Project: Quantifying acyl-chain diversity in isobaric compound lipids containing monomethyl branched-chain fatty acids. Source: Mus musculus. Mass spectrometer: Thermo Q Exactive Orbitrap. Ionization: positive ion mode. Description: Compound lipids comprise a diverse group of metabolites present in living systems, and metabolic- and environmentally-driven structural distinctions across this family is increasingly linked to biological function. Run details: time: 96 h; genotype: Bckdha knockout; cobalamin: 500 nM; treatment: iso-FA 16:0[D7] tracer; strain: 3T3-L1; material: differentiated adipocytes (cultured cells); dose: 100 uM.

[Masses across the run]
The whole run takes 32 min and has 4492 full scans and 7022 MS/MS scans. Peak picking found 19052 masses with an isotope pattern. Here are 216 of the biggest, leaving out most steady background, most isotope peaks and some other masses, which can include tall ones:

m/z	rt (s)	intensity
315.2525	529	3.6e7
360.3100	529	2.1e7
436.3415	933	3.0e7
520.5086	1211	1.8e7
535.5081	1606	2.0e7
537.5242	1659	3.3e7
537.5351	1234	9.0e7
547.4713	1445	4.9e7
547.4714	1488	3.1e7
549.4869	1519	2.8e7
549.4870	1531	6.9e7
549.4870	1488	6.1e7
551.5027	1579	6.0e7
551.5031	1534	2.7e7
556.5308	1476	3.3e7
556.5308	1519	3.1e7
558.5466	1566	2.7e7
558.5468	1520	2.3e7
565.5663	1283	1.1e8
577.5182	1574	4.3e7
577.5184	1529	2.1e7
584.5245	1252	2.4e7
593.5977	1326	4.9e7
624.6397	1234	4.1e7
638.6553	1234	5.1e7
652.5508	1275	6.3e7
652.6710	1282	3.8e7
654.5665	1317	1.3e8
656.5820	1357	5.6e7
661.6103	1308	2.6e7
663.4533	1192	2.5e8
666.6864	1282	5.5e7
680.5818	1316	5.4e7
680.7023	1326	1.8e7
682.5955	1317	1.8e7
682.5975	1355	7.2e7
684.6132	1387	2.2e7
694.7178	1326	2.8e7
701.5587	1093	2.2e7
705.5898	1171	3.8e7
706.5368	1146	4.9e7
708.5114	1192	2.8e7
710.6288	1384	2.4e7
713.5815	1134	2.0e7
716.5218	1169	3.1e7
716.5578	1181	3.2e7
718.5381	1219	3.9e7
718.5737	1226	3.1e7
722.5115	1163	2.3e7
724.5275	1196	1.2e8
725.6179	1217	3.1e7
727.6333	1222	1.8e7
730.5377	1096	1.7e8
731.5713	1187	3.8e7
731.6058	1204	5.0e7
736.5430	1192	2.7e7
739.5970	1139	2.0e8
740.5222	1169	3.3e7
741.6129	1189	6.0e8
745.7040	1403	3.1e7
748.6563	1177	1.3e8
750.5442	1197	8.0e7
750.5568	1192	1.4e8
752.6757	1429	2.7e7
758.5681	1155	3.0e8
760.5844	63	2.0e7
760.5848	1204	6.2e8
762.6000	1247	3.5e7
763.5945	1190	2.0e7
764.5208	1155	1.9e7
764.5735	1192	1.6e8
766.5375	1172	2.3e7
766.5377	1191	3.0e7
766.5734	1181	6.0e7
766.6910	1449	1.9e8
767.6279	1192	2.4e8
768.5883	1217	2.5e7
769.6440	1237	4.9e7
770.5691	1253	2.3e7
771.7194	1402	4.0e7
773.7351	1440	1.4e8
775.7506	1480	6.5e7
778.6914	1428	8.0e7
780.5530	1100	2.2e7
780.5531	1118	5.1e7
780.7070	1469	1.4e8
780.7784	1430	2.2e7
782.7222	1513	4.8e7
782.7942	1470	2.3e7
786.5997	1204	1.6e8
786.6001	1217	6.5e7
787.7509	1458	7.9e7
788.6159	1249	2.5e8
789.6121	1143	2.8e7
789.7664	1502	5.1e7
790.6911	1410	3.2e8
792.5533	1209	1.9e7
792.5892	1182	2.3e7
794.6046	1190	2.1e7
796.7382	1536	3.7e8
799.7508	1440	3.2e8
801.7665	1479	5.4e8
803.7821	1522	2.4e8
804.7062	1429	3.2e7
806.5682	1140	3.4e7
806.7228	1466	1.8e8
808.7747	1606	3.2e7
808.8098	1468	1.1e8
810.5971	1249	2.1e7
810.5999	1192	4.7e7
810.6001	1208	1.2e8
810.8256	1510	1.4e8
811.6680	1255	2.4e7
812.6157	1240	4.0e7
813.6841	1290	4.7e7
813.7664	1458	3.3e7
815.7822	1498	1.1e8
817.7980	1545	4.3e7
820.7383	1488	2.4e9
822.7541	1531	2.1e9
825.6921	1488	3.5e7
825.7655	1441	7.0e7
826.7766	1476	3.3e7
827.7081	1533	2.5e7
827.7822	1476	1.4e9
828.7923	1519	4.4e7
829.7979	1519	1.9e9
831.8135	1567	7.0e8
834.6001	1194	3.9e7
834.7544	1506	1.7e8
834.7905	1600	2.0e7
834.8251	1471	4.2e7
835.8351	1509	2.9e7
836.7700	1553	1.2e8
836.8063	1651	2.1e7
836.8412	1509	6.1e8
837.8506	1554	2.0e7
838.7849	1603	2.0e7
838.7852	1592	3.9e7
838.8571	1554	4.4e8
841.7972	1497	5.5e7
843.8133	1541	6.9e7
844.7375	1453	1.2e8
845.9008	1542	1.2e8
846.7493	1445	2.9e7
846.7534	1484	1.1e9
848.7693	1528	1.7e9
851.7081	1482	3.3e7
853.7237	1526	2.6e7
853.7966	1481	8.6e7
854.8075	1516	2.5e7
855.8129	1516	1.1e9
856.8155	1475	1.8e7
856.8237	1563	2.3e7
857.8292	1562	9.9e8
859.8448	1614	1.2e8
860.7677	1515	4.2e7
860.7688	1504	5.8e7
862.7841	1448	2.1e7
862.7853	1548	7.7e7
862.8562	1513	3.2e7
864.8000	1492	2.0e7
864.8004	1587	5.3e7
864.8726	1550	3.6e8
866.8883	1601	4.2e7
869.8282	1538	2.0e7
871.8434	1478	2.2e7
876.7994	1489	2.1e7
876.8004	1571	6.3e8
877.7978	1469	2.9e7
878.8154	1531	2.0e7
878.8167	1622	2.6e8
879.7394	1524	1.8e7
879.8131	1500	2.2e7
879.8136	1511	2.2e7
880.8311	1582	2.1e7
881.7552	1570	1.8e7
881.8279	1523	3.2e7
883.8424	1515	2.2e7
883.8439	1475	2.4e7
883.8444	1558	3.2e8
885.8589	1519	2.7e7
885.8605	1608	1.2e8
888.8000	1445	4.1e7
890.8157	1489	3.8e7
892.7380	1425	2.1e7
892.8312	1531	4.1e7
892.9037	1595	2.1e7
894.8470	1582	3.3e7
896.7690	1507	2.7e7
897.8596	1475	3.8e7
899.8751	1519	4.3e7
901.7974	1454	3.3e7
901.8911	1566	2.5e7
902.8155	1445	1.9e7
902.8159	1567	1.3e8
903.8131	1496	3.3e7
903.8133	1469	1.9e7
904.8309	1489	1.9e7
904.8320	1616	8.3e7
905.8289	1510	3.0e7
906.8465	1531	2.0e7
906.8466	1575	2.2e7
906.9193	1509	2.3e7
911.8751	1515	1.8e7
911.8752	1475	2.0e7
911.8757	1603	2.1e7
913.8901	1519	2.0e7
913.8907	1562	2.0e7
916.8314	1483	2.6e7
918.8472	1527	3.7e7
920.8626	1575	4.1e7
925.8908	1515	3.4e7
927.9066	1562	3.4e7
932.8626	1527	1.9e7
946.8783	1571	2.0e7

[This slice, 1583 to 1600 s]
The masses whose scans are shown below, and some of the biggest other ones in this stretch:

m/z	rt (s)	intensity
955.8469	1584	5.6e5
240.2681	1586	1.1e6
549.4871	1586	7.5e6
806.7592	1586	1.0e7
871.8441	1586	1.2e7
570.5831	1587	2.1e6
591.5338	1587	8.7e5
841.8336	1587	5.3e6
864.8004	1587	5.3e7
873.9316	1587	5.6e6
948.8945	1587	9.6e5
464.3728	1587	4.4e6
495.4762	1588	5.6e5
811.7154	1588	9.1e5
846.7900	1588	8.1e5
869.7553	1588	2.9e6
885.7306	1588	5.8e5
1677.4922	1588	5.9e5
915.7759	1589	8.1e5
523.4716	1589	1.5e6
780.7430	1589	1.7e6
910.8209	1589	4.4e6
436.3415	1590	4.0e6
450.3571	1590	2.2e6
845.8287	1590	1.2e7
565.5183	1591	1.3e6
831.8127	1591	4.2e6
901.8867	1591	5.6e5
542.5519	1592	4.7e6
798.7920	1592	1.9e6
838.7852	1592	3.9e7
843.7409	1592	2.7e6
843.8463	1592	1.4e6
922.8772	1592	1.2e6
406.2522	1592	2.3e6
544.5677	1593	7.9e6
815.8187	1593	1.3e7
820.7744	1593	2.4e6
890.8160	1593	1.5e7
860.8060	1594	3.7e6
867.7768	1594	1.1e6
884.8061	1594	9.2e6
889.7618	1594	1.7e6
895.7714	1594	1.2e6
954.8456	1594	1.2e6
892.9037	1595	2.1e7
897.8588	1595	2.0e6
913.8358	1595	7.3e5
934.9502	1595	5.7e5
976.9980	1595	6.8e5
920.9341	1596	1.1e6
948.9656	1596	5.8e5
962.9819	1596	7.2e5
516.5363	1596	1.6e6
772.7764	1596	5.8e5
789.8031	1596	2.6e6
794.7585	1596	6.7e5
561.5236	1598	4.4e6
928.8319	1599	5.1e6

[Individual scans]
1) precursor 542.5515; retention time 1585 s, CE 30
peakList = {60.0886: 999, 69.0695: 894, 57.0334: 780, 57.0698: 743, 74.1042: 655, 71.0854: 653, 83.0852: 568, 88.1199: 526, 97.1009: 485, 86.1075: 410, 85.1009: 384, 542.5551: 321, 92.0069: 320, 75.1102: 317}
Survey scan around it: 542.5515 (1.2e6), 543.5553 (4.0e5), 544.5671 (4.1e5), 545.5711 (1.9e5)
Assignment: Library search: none. No formula scored well. Low-mass fragments fit 83.0852 C6H11+, 71.0854 C5H11+, 69.0695 C5H9+, 57.0698 C4H9+, 57.0334 C3H5O+.

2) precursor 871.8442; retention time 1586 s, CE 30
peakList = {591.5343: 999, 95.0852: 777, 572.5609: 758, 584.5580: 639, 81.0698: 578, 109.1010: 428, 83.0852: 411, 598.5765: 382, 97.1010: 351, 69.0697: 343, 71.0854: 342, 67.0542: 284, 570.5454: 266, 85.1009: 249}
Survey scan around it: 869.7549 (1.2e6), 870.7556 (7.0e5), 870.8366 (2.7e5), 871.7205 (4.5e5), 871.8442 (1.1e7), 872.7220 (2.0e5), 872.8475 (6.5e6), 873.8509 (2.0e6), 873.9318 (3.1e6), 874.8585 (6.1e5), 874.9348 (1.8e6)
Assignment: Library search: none. No formula scored well. Low-mass fragments fit 109.1010 C8H13+, 97.1010 C7H13+, 95.0852 C7H11+, 83.0852 C6H11+, 81.0698 C6H9+.

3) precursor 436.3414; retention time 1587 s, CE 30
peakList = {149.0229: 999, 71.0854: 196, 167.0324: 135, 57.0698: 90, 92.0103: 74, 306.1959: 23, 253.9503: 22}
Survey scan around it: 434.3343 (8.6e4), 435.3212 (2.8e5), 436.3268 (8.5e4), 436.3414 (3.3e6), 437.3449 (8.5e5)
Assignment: Fragment formulas: 149.0229 C8H5O3+, 71.0854 C5H11+, 57.0698 C4H9+. Ion C26H46NO4+, likely [M+NH4]+ of C26H42O4; structure open. Confidence 0.92. Class: Benzene and substituted derivatives.
Chance of each structure for C26H42O4 [M+NH4]+:
  Dinonyl phthalate, CCCCCCCCCOC(=O)c1ccccc1C(=O)OCCCCCCCCC 0.11
  Octyl decyl phthalate, CCCCCCCCCCOC(=O)c1ccccc1C(=O)OCCCCCCCC 0.05
  1-O-heptyl 2-O-undecyl benzene-1,2-dicarboxylate, CCCCCCCCCCCOC(=O)c1ccccc1C(=O)OCCCCCCC 0.04
  bis(2-ethylheptyl) benzene-1,2-dicarboxylate, CCCCCC(CC)COC(=O)c1ccccc1C(=O)OCC(CC)CCCCC 0.03
  not listed 0.77

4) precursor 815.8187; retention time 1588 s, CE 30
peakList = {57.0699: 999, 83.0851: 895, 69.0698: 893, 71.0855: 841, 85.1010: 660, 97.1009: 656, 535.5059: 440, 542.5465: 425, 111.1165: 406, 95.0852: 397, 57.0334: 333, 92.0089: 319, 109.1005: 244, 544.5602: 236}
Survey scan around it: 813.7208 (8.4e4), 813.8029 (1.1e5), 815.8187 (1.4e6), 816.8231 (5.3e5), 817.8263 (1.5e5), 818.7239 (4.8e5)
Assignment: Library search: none. No formula scored well. Low-mass fragments fit 85.1010 C6H13+, 83.0851 C6H11+, 71.0855 C5H11+, 69.0698 C5H9+, 57.0699 C4H9+.

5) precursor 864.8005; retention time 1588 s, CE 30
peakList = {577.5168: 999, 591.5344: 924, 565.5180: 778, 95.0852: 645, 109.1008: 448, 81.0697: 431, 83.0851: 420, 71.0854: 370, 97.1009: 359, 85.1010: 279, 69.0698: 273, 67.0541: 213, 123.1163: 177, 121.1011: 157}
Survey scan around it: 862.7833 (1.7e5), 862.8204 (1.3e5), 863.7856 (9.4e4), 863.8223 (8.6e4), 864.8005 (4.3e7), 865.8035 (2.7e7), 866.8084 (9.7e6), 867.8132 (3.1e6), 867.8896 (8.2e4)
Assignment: Fragments: 591.5344 C38H71O4+, 577.5168 C37H69O4+. [M+NH4]+ of TG 51:1, C54H102O6 (rule-based lipid annotation). Only the total of carbons and double bonds is known.

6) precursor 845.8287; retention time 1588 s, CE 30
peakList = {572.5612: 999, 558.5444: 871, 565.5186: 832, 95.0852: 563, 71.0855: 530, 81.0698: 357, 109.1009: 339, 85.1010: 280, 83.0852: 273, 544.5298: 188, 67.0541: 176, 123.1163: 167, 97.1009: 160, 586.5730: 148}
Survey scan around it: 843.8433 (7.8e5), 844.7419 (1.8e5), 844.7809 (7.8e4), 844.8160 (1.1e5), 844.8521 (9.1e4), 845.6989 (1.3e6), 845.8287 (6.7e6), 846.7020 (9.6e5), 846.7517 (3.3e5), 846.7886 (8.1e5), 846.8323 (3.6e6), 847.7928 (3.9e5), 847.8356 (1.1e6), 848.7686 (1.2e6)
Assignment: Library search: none. No formula scored well. Low-mass fragments fit 109.1009 C8H13+, 95.0852 C7H11+, 85.1010 C6H13+, 81.0698 C6H9+, 71.0855 C5H11+.

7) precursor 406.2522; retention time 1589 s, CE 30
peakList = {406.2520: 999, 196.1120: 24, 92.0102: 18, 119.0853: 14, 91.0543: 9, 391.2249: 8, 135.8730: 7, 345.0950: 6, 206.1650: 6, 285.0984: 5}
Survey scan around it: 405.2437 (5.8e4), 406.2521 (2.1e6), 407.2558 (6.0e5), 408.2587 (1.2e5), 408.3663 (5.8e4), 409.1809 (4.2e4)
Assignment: Fragments: 196.1120 C14H14N+, 119.0853 C9H11+. [M+H]+ of C30H31N; best candidate, uncertain: diAMS, CC(C)(c1ccccc1)c1ccc(Nc2ccc(C(C)(C)c3ccccc3)cc2)cc1.

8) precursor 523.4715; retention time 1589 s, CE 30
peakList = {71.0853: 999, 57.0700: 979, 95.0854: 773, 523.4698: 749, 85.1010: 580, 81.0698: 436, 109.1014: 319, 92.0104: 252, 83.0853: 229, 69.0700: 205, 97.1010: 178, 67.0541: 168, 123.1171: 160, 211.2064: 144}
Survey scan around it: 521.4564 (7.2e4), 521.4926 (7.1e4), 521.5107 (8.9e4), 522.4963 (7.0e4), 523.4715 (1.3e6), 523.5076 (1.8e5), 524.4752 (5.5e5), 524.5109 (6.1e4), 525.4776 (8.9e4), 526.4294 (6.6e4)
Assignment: Assigned product ions: 95.0854 C7H11+, 71.0853 C5H11+, 57.0700 C4H9+. Composition C33H63O4+; not identified further. Confidence 1.00. Class: Glycerolipids.

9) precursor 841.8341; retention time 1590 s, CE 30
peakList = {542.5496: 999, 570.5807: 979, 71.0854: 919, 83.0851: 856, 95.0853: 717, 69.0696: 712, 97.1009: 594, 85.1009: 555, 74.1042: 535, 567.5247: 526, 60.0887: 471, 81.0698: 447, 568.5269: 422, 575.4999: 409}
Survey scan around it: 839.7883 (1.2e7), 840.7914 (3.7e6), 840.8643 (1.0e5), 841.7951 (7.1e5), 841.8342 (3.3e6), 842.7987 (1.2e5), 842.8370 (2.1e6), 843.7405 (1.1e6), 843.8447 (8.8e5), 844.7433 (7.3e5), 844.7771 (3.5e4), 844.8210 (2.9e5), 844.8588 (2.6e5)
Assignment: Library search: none. No formula scored well. Low-mass fragments fit 97.1009 C7H13+, 95.0853 C7H11+, 83.0851 C6H11+, 71.0854 C5H11+, 69.0696 C5H9+.

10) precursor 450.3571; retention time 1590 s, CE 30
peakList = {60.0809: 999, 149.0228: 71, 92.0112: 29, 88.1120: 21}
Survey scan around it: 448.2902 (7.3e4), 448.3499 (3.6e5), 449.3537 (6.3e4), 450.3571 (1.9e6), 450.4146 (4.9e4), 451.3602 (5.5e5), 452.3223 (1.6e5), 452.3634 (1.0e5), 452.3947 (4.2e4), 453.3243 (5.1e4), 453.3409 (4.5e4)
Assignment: Composition C27H48NO4+; not identified further. A better scan would help confirm this. Confidence 0.95.

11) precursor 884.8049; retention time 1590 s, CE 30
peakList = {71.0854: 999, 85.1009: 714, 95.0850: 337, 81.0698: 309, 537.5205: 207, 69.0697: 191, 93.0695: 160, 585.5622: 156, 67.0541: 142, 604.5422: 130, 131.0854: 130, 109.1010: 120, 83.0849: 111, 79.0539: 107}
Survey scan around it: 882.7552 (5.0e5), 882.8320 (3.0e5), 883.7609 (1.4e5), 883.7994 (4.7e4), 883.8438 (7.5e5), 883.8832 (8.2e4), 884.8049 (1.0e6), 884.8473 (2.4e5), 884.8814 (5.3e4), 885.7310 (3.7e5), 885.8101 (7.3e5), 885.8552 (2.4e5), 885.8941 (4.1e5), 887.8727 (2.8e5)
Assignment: Best ion formula, uncertain: C57H106NO5+.

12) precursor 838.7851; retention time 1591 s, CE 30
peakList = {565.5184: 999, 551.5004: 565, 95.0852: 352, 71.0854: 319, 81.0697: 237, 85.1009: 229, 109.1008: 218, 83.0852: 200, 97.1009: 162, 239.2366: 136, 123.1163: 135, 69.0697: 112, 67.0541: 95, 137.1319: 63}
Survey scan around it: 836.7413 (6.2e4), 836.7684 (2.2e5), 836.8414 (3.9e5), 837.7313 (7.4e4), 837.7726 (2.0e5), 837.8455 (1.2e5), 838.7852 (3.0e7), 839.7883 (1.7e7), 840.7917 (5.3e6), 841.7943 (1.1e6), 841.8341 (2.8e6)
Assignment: Assigned ions: 565.5184 C36H69O4+, 551.5004 C35H67O4+. Lipid: TG 49:0 (C52H100O6, [M+NH4]+). Only the total of carbons and double bonds is known.

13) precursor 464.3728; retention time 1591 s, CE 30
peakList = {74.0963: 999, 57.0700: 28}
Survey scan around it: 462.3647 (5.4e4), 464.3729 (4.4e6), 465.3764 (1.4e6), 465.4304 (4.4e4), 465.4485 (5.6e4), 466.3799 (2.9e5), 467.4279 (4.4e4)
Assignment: Best ion formula, uncertain: C28H50NO4+. Confidence 0.78.

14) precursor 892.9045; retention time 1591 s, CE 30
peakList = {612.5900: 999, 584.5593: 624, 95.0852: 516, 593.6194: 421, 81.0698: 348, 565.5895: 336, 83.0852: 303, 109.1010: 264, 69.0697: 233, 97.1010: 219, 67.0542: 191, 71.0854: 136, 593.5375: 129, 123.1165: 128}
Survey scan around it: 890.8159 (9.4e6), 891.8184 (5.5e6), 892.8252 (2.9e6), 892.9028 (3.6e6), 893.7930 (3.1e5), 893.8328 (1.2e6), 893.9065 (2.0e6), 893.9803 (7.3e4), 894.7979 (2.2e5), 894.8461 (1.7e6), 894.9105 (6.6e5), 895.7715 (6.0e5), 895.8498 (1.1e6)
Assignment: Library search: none. No formula scored well. Low-mass fragments fit 109.1010 C8H13+, 95.0852 C7H11+, 83.0852 C6H11+, 81.0698 C6H9+, 69.0697 C5H9+.

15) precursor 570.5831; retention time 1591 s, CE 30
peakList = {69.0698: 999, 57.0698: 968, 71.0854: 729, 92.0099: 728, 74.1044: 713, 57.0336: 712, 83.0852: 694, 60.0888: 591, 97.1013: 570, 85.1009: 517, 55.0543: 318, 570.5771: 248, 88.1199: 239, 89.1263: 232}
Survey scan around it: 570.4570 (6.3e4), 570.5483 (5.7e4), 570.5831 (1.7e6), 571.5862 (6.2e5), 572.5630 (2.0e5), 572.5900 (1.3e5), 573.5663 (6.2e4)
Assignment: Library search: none. Formula candidates: C36H76NO3+ 0.30. Low-mass fragments fit 83.0852 C6H11+, 71.0854 C5H11+, 69.0698 C5H9+, 57.0698 C4H9+, 57.0336 C3H5O+.

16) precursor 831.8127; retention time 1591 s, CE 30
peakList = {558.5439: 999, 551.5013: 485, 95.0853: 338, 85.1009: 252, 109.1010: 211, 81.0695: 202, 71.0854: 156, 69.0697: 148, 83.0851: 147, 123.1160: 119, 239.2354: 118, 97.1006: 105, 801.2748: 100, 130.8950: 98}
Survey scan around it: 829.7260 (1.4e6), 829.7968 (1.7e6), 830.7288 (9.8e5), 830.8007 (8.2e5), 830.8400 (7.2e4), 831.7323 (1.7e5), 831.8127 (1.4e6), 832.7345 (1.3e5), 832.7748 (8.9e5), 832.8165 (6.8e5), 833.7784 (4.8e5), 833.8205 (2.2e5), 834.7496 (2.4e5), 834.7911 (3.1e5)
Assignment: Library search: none. No formula scored well. Low-mass fragments fit 109.1010 C8H13+, 95.0853 C7H11+, 85.1009 C6H13+, 81.0695 C6H9+, 71.0854 C5H11+.

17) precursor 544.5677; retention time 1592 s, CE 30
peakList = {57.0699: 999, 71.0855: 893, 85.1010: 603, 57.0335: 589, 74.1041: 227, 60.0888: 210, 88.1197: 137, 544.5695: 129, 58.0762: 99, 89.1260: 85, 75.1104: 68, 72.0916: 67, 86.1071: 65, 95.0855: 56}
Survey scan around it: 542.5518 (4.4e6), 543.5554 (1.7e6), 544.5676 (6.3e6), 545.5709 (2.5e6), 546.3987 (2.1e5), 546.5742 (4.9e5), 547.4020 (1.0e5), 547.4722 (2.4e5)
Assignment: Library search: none. No formula scored well. Low-mass fragments fit 95.0855 C7H11+, 85.1010 C6H13+, 71.0855 C5H11+, 57.0699 C4H9+, 57.0335 C3H5O+.

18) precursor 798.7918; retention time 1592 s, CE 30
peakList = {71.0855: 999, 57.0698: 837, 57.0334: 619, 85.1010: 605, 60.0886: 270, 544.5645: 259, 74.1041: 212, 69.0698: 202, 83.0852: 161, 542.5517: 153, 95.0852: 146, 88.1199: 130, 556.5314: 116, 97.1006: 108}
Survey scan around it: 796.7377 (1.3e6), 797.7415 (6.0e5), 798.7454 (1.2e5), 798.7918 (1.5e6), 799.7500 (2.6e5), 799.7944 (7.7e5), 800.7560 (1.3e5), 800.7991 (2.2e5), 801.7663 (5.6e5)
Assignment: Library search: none. No formula scored well. Low-mass fragments fit 85.1010 C6H13+, 71.0855 C5H11+, 69.0698 C5H9+, 57.0698 C4H9+, 57.0334 C3H5O+.

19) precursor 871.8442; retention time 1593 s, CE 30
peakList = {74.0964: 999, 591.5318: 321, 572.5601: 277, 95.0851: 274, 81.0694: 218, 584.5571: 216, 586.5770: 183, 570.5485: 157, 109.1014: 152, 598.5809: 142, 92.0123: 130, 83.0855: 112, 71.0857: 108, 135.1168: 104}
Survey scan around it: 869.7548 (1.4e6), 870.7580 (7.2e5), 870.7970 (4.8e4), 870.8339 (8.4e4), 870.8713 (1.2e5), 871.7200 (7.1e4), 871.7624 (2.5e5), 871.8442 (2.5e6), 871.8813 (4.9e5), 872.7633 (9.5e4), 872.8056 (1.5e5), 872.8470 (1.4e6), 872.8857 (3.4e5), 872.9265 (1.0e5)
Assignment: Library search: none. No formula scored well. Low-mass fragments fit 109.1014 C8H13+, 95.0851 C7H11+, 83.0855 C6H11+, 81.0694 C6H9+, 74.0964 C4H12N+.

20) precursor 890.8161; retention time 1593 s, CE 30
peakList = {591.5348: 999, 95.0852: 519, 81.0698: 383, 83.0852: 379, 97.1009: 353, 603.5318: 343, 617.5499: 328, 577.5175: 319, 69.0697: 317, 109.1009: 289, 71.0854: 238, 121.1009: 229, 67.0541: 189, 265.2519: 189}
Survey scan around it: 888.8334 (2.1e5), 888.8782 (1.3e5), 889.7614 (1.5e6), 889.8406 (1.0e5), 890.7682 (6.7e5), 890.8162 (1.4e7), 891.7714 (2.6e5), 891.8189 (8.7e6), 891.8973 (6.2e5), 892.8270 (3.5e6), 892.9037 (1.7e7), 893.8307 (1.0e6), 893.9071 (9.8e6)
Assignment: Fragment formulas: 591.5348 C38H71O4+, 95.0852 C7H11+. [M+NH4]+ of TG 53:2, C56H104O6 (rule-based lipid annotation).

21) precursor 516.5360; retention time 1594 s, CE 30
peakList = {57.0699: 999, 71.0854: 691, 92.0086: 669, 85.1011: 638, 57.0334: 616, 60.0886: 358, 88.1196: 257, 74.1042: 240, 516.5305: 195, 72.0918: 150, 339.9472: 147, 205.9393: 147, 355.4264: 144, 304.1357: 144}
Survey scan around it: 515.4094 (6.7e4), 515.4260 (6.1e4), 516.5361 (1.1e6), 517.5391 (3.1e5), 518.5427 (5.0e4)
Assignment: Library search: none. No formula scored well. Low-mass fragments fit 85.1011 C6H13+, 71.0854 C5H11+, 57.0699 C4H9+, 57.0334 C3H5O+.

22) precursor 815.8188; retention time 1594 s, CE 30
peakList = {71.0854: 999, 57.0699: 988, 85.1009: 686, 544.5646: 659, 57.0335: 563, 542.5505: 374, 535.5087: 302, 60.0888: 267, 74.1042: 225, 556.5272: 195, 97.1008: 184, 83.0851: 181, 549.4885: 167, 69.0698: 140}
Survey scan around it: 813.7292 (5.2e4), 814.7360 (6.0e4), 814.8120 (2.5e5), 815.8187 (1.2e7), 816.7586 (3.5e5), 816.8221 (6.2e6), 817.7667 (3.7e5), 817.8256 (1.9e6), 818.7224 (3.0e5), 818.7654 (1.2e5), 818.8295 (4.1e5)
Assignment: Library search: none. No formula scored well. Low-mass fragments fit 97.1008 C7H13+, 85.1009 C6H13+, 71.0854 C5H11+, 57.0699 C4H9+, 57.0335 C3H5O+.

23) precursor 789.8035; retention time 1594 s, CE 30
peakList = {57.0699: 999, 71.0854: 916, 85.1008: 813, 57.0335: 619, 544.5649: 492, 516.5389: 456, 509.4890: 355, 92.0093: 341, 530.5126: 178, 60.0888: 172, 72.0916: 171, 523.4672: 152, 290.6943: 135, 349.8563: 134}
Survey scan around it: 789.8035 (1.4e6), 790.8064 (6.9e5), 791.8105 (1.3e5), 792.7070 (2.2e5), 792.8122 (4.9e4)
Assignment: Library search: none. No formula scored well. Low-mass fragments fit 85.1008 C6H13+, 71.0854 C5H11+, 57.0699 C4H9+, 57.0335 C3H5O+.

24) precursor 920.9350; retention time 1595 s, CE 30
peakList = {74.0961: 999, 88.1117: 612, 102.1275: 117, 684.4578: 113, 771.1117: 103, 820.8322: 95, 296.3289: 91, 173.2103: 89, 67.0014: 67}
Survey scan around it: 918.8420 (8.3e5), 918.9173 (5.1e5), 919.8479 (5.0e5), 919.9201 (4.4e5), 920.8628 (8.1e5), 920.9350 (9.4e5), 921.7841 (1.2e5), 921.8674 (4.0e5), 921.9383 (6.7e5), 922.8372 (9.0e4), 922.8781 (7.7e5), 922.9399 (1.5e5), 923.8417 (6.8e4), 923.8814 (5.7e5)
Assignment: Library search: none. No formula scored well. Low-mass fragments fit 102.1275 C6H16N+, 88.1117 C5H14N+, 74.0961 C4H12N+.

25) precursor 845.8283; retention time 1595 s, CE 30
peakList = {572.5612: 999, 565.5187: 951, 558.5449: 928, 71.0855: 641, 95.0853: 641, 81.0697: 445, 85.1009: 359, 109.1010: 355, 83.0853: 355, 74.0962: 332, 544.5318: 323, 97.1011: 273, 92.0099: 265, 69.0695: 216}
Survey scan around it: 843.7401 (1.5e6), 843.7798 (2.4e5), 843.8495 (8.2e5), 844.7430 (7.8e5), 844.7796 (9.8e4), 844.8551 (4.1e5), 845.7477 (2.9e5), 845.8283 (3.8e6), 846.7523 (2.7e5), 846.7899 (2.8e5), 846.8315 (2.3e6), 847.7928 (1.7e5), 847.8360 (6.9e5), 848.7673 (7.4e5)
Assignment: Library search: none. No formula scored well. Low-mass fragments fit 109.1010 C8H13+, 95.0853 C7H11+, 85.1009 C6H13+, 81.0697 C6H9+, 71.0855 C5H11+.

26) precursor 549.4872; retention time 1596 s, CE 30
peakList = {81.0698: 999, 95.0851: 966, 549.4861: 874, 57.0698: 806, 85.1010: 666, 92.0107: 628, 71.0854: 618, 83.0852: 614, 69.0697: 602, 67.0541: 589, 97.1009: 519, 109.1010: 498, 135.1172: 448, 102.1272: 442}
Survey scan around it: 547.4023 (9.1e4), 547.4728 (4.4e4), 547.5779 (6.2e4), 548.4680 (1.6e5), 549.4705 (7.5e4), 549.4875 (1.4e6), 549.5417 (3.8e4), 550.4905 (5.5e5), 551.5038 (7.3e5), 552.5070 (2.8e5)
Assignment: Assigned product ions: 95.0851 C7H11+, 81.0698 C6H9+. Best ion formula, uncertain: C35H65O4+. Confidence 0.74.

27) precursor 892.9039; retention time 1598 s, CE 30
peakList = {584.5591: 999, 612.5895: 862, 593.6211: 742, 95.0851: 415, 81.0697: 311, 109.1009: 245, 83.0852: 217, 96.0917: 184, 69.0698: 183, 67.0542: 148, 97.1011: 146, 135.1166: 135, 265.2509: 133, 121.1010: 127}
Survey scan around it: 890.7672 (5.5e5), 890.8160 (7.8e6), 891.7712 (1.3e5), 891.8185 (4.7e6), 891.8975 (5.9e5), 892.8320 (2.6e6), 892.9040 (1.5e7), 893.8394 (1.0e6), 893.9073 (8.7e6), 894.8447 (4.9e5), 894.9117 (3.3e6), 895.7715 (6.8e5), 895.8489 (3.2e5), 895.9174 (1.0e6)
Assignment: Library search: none. No formula scored well. Low-mass fragments fit 109.1009 C8H13+, 95.0851 C7H11+, 83.0852 C6H11+, 81.0697 C6H9+, 69.0698 C5H9+.

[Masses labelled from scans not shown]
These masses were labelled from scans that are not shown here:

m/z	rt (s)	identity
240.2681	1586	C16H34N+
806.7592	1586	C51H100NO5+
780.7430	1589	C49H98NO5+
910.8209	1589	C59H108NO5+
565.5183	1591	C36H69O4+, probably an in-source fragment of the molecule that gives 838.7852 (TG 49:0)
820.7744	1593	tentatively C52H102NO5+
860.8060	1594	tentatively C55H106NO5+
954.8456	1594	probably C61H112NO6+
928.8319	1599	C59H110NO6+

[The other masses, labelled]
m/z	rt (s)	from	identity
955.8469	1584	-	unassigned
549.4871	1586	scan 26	tentatively C35H65O4+
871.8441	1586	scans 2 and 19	unassigned
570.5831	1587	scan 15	unassigned
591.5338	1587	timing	probably an in-source fragment of the molecule that gives 864.8004 (TG 51:1)
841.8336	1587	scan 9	unassigned
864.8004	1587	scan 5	TG 51:1, C54H102O6 [M+NH4]+
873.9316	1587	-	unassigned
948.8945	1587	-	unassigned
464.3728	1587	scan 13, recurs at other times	tentatively C28H50NO4+ (perhaps background, or a peak's tail)
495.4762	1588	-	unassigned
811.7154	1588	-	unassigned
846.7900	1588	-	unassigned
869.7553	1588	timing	probably [M+Na]+ of the molecule that gives 864.8004 (TG 51:1)
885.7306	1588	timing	probably [M+K]+ of the molecule that gives 864.8004 (TG 51:1)
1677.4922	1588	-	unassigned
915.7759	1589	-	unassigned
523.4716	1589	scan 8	C33H63O4+
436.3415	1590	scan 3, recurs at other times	probably C26H42O4 [M+NH4]+ (perhaps background, or a peak's tail)
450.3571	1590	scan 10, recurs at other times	probably C27H48NO4+ (perhaps background, or a peak's tail)
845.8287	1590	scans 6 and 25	unassigned
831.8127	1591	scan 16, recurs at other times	unassigned (perhaps background, or a peak's tail)
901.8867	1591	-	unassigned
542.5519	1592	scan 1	unassigned
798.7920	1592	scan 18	unassigned
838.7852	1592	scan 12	TG 49:0, C52H100O6 [M+NH4]+
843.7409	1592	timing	probably [M+Na]+ of the molecule that gives 838.7852 (TG 49:0)
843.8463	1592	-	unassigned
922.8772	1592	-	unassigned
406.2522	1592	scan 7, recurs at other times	tentatively diAMS, C30H31N [M+H]+, usually a lab contaminant (perhaps background, or a peak's tail)
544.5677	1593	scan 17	unassigned
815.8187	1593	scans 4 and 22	unassigned
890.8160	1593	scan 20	TG 53:2, C56H104O6 [M+NH4]+
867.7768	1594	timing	probably [M+H]+ of the molecule that gives 884.8061 (tentatively C57H102O5)
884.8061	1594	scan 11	tentatively C57H106NO5+, which with 867.7768 and 889.7618 fits [M+NH4]+ of C57H102O5
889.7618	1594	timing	probably [M+Na]+ of the molecule that gives 884.8061 (tentatively C57H102O5)
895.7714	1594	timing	probably [M+Na]+ of the molecule that gives 890.8160 (TG 53:2)
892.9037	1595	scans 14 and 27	unassigned
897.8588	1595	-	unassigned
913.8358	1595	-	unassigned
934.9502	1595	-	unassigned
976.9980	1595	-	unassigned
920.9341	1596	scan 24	unassigned
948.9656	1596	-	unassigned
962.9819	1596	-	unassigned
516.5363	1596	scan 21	unassigned
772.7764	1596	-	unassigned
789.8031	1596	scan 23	unassigned
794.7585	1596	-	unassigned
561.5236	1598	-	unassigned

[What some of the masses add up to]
- At 1587 s, 4 masses probably come from one molecule, TG 51:1 (C54H102O6): 864.8004 [M+NH4]+, 869.7553 [M+Na]+, 885.7306 [M+K]+ and 591.5338 fragment.
- At 1592 s, 3 masses probably come from one molecule, TG 49:0 (C52H100O6): 838.7852 [M+NH4]+, 843.7409 [M+Na]+ and 565.5183 fragment.
- At 1593 s, 2 masses probably come from one molecule, TG 53:2 (C56H104O6): 890.8160 [M+NH4]+ and 895.7714 [M+Na]+.
- At 1594 s, 3 masses probably come from one molecule, C57H102O5: 884.8061 [M+NH4]+, 867.7768 [M+H]+ and 889.7618 [M+Na]+.